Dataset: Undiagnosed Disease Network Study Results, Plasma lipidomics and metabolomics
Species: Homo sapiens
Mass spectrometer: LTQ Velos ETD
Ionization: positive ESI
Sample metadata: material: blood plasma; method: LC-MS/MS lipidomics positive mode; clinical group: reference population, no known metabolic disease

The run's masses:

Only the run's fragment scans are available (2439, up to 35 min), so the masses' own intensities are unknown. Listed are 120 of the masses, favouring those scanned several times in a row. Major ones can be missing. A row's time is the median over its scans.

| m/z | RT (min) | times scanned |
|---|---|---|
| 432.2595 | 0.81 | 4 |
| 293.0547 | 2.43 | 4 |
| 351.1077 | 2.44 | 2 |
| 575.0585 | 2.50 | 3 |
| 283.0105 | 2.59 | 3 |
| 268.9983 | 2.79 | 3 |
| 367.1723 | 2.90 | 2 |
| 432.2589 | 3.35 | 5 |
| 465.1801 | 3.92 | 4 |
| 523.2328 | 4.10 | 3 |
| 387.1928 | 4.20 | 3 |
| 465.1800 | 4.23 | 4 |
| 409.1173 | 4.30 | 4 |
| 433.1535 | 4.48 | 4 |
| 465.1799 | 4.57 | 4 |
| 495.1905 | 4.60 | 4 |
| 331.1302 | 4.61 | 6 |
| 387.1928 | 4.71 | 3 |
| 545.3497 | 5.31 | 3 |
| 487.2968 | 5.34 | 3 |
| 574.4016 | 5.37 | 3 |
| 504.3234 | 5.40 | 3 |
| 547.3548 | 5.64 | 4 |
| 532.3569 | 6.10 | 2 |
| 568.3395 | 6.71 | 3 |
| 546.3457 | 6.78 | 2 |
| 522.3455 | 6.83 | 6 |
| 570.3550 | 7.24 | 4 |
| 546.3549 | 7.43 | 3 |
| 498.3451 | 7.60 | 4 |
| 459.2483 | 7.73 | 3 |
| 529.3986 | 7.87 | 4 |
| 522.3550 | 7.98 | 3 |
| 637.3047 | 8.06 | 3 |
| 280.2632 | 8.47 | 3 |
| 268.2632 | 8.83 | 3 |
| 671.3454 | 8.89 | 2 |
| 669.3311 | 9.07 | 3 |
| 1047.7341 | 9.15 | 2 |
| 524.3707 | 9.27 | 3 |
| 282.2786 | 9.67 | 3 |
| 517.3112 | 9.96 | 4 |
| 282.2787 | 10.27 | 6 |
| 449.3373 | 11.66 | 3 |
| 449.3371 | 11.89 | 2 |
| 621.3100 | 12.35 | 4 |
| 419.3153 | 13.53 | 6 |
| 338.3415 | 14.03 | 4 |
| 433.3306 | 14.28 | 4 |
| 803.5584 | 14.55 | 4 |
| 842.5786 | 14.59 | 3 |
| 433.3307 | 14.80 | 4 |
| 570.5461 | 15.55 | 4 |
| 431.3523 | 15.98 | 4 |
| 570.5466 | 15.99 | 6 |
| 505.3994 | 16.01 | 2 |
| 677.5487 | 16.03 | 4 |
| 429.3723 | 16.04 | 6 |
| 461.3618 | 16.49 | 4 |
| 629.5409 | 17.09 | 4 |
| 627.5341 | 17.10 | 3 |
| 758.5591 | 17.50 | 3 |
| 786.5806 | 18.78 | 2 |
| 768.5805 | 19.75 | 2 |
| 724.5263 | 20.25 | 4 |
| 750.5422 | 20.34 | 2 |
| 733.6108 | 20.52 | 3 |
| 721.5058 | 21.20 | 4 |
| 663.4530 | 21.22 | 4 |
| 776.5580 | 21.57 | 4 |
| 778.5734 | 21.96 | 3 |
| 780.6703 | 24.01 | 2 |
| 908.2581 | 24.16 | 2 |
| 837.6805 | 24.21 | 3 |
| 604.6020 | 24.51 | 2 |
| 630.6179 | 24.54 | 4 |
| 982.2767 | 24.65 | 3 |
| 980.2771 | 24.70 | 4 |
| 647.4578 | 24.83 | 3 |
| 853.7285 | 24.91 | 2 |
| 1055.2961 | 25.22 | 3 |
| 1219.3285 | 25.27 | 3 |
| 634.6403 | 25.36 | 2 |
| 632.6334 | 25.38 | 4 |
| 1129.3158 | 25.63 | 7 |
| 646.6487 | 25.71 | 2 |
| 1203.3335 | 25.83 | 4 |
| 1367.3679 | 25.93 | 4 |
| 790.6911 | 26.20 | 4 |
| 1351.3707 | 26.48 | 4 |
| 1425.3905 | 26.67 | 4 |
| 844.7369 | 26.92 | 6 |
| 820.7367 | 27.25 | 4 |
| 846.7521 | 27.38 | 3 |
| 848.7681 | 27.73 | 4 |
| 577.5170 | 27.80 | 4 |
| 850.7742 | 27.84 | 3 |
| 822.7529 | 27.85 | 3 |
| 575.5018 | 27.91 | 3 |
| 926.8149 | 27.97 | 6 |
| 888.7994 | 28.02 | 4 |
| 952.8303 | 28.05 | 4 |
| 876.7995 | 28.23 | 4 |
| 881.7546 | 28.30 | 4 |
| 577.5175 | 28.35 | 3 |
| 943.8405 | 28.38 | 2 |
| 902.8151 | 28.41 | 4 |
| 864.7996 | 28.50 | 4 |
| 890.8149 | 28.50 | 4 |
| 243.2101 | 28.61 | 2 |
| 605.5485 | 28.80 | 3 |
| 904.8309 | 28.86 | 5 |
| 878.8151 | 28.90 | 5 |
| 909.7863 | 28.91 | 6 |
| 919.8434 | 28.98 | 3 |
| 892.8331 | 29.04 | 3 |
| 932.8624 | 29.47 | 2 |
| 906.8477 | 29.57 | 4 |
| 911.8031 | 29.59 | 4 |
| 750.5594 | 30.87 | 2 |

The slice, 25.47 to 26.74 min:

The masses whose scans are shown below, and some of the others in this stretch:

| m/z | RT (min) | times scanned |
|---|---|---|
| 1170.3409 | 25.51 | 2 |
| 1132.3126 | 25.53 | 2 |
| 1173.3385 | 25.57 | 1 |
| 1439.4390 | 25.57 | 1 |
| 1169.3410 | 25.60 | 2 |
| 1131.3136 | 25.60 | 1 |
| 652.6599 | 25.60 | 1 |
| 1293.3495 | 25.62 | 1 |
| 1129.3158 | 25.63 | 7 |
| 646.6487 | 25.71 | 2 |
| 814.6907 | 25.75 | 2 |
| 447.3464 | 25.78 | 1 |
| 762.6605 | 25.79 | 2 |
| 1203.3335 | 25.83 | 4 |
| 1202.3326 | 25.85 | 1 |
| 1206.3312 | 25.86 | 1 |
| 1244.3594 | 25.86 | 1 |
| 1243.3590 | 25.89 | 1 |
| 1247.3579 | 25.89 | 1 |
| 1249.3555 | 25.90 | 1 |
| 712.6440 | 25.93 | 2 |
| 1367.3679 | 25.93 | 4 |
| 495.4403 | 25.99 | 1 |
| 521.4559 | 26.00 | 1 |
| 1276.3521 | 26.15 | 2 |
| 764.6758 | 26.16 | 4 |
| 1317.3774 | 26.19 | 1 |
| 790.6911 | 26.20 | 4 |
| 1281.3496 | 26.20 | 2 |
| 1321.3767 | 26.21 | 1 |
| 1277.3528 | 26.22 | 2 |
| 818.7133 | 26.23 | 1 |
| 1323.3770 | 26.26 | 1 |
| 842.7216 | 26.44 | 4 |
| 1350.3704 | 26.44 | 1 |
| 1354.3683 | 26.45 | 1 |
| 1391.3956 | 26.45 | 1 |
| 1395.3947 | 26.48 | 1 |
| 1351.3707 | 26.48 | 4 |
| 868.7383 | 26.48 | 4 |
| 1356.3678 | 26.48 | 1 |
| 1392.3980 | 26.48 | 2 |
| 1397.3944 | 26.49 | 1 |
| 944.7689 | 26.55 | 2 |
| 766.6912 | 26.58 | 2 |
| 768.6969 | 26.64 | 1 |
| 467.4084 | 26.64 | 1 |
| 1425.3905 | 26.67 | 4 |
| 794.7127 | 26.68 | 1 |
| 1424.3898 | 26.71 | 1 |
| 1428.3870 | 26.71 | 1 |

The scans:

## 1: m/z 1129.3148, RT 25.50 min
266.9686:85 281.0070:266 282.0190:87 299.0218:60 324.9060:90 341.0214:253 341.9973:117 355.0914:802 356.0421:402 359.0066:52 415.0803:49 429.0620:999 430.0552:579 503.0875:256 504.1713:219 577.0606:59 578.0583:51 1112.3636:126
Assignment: Likely siloxane background ion. This scan alone may not settle the call.

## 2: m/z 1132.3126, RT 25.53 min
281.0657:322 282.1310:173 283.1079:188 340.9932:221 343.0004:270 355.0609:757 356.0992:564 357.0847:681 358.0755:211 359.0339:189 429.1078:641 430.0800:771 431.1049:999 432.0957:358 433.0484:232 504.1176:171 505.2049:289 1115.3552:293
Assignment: Likely siloxane background ion. This scan alone may not settle the call.

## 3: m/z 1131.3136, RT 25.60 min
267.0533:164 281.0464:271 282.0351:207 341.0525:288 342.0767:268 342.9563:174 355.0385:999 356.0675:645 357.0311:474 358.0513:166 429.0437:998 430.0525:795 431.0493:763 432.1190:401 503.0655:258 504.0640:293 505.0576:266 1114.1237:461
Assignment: Best ion formula, uncertain: C50H60NaO28+.
Peaks: 282.0351 C10H11NaO8+•; 356.0675 C22H12O5+•; 430.0525 C20H14O11+•; 505.0576 C20H18NaO14+

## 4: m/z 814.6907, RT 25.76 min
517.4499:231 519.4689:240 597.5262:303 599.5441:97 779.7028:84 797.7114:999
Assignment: Best ion formula, uncertain: C51H92NO6+. Some main peaks are unassigned, so the spectrum may be mixed.

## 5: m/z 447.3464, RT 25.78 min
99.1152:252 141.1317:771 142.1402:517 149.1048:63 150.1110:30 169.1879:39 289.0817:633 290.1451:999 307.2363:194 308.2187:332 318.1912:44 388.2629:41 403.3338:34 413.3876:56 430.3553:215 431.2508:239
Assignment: Best ion formula, uncertain: C28H47O4+. This scan alone may not settle the call. Some main peaks are unassigned, so the spectrum may be mixed.

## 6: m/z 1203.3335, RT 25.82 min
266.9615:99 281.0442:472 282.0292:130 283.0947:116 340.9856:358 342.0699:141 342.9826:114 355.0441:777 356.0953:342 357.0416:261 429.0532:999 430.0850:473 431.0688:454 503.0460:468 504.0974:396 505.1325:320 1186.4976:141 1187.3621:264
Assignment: Likely siloxane background ion. This scan alone may not settle the call.

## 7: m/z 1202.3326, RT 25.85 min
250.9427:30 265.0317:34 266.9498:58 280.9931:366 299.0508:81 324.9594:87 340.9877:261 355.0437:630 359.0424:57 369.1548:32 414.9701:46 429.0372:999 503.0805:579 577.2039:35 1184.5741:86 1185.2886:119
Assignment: Likely siloxane background ion. This scan alone may not settle the call.

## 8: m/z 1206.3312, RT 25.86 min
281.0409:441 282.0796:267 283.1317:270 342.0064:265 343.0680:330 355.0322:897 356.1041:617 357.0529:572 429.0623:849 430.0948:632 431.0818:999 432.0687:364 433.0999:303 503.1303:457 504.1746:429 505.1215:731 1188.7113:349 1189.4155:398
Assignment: Likely siloxane background ion. This scan alone may not settle the call.

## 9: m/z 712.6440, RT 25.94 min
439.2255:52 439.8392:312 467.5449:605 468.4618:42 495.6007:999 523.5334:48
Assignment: The ion is C43H86NO6+. This scan alone may not settle the call. Some main peaks are unassigned, so the spectrum may be mixed.

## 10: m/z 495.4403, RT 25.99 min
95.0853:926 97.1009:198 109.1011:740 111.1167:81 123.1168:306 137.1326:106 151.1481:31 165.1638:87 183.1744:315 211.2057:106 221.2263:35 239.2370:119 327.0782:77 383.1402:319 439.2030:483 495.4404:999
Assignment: Best ion formula, uncertain: C31H59O4+.
Peaks: 95.0853 C7H11+; 97.1009 C7H13+; 109.1011 C8H13+; 111.1167 C8H15+; 123.1168 C9H15+; 137.1326 C10H17+; 165.1638 C12H21+; 183.1744 C12H23O+; 211.2057 C14H27O+; 239.2370 C16H31O+; 495.4404 precursor

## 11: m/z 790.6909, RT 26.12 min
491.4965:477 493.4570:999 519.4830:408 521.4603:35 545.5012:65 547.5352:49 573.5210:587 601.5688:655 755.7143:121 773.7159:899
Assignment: The ion is C49H92NO6+. This scan alone may not settle the call.

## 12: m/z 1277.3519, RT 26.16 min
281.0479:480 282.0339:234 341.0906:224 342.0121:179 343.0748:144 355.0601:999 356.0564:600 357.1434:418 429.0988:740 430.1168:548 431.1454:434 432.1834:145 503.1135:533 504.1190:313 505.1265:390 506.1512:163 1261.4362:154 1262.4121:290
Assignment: Likely siloxane background ion. This scan alone may not settle the call.

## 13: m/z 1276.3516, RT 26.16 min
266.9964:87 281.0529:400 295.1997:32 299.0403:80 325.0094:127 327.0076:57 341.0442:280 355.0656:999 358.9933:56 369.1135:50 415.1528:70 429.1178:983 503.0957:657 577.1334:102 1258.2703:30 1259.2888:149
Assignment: Likely siloxane background ion. This scan alone may not settle the call.

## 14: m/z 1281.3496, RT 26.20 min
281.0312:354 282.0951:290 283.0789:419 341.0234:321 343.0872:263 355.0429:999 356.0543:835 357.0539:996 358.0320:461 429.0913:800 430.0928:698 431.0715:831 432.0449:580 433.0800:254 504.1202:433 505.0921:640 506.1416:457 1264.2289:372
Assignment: Likely siloxane background ion. This scan alone may not settle the call.

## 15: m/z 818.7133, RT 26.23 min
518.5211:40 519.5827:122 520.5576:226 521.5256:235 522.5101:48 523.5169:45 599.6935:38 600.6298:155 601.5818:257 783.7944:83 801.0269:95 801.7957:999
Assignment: Best ion formula, uncertain: C51H94NO6+. The selected precursor is its M+2 isotope peak.

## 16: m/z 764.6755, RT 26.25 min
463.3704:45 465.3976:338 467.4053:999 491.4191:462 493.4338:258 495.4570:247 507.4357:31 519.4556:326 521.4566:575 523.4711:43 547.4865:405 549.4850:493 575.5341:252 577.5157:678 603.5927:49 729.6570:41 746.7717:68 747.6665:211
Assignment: The ion is C47H90NO6+.

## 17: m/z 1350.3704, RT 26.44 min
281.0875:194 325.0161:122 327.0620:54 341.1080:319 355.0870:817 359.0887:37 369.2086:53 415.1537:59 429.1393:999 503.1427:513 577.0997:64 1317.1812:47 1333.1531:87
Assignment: Likely siloxane background ion. This scan alone may not settle the call.

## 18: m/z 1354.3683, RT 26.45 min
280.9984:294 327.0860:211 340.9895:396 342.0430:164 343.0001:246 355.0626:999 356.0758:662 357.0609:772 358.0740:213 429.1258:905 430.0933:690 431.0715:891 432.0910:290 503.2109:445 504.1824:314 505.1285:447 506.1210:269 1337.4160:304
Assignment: Likely siloxane background ion. This scan alone may not settle the call.

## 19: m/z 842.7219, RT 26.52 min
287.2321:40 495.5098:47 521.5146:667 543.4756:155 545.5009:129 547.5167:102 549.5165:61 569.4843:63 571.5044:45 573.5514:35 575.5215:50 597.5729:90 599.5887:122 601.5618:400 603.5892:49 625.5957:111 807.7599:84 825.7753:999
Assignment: Best ion formula, uncertain: C53H96NO6+.
Peaks: 543.4756 C36H63O3+; 575.5215 C34H71O6+

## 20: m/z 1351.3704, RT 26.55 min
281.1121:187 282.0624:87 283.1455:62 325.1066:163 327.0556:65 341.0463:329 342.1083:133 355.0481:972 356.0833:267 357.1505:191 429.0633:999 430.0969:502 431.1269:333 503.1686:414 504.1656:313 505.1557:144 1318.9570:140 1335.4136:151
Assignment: Likely siloxane background ion. This scan alone may not settle the call.

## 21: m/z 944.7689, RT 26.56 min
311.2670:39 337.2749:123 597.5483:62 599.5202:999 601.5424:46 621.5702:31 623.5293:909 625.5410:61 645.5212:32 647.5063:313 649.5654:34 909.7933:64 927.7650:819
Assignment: The ion is C61H102NO6+. Class: Glycerolipids. This scan alone may not settle the call.
Peaks: 337.2749 C21H37O3+; 599.5202 C43H67O+; 623.5293 C41H69NO3+•; 625.5410 C38H73O6+; 927.7650 C61H101NO5+•

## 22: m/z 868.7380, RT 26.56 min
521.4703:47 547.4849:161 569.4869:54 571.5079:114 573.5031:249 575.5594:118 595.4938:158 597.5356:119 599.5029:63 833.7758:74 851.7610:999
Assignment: The ion is C55H98NO6+. Some main peaks are unassigned, so the spectrum may be mixed.

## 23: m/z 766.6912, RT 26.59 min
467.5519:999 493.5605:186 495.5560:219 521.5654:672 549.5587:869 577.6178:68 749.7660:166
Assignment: Best ion formula, uncertain: C47H92NO6+. This scan alone may not settle the call.

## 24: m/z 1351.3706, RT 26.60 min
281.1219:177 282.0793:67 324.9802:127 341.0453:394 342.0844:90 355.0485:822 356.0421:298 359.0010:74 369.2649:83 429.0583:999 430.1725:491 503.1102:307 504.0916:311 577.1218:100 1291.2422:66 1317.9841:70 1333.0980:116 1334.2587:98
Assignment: Likely siloxane background ion. This scan alone may not settle the call.

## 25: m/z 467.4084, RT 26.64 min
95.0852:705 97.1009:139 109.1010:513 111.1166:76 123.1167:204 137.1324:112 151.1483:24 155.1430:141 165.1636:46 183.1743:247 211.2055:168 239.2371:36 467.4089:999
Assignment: Best ion formula, uncertain: C29H55O4+. Class: Glycerolipids.
Peaks: 95.0852 C7H11+; 97.1009 C7H13+; 109.1010 C8H13+; 111.1166 C8H15+; 123.1167 C9H15+; 137.1324 C10H17+; 155.1430 C10H19O+; 165.1636 C12H21+; 183.1743 C12H23O+; 211.2055 C14H27O+; 239.2371 C16H31O+; 467.4089 precursor

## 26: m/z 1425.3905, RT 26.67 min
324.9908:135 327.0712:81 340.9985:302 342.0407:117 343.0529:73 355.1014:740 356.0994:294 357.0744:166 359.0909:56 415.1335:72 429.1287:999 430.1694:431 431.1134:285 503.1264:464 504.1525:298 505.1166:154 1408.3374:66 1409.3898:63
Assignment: Likely siloxane background ion. This scan alone may not settle the call.

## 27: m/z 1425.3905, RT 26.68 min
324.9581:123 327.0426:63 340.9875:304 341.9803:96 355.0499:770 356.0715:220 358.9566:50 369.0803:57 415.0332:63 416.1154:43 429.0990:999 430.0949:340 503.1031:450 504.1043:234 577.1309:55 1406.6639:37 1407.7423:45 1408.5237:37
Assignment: Likely siloxane background ion. This scan alone may not settle the call.

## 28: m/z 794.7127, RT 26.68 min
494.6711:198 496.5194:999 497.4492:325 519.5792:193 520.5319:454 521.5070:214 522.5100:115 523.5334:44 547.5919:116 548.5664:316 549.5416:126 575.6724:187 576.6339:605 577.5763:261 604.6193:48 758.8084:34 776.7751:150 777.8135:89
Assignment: Best ion formula, uncertain: C49H94NO6+. The selected precursor is its M+2 isotope peak.

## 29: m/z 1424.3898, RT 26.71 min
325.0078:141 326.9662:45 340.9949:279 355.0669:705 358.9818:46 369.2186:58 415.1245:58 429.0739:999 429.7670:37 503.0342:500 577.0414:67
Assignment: Likely siloxane background ion. This scan alone may not settle the call.

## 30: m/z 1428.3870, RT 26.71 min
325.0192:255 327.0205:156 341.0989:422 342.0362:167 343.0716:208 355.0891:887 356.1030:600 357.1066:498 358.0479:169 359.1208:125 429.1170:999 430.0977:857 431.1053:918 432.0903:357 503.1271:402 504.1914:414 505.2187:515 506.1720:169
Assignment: Likely siloxane background ion. This scan alone may not settle the call.

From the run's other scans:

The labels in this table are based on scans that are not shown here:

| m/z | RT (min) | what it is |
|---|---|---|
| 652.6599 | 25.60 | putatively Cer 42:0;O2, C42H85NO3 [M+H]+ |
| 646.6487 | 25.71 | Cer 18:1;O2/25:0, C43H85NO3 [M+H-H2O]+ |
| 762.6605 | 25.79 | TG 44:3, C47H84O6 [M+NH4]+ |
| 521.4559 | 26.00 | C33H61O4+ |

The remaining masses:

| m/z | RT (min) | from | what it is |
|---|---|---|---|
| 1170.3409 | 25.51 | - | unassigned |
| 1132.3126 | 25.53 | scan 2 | probably a siloxane background ion |
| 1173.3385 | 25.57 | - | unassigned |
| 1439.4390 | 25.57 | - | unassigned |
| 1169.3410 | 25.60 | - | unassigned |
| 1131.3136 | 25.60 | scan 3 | tentatively C50H60NaO28+ |
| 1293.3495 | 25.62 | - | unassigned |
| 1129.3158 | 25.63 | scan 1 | probably a siloxane background ion |
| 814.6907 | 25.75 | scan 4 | tentatively C51H92NO6+ (the spectrum may be mixed) |
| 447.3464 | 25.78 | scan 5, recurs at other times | tentatively C28H47O4+ (the spectrum may be mixed) (perhaps background, or a peak's tail) |
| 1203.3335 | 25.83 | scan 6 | probably a siloxane background ion |
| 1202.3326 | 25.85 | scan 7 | probably a siloxane background ion |
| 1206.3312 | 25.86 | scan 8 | probably a siloxane background ion |
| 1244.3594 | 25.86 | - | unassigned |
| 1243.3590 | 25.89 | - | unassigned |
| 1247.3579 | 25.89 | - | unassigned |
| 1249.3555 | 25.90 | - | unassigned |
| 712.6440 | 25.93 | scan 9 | probably C43H86NO6+ (the spectrum may be mixed) |
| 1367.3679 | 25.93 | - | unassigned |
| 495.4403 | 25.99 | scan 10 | tentatively C31H59O4+ |
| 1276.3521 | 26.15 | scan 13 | probably a siloxane background ion |
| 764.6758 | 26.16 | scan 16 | probably C47H90NO6+ |
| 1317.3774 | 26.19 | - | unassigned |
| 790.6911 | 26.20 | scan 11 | probably C49H92NO6+ |
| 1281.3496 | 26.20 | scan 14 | probably a siloxane background ion |
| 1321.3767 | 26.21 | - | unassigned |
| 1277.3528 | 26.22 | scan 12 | probably a siloxane background ion |
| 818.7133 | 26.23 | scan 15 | perhaps an isotope peak of C51H94NO6+ |
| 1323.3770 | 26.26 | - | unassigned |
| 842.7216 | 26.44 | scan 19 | tentatively C53H96NO6+ |
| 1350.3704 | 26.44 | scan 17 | probably a siloxane background ion |
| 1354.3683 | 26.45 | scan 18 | probably a siloxane background ion |
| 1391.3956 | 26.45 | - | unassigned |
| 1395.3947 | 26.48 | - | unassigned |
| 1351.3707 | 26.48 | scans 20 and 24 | probably a siloxane background ion |
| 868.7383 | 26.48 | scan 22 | probably C55H98NO6+ (the spectrum may be mixed) |
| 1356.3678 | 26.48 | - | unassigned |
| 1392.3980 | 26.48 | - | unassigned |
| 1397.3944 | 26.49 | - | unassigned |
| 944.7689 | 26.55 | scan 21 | probably C61H102NO6+ |
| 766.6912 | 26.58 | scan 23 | tentatively C47H92NO6+ |
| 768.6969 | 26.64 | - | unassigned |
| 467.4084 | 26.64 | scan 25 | tentatively C29H55O4+ |
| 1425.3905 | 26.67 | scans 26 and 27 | probably a siloxane background ion |
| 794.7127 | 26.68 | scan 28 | perhaps an isotope peak of C49H94NO6+ |
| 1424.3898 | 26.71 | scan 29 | probably a siloxane background ion |
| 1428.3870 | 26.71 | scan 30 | probably a siloxane background ion |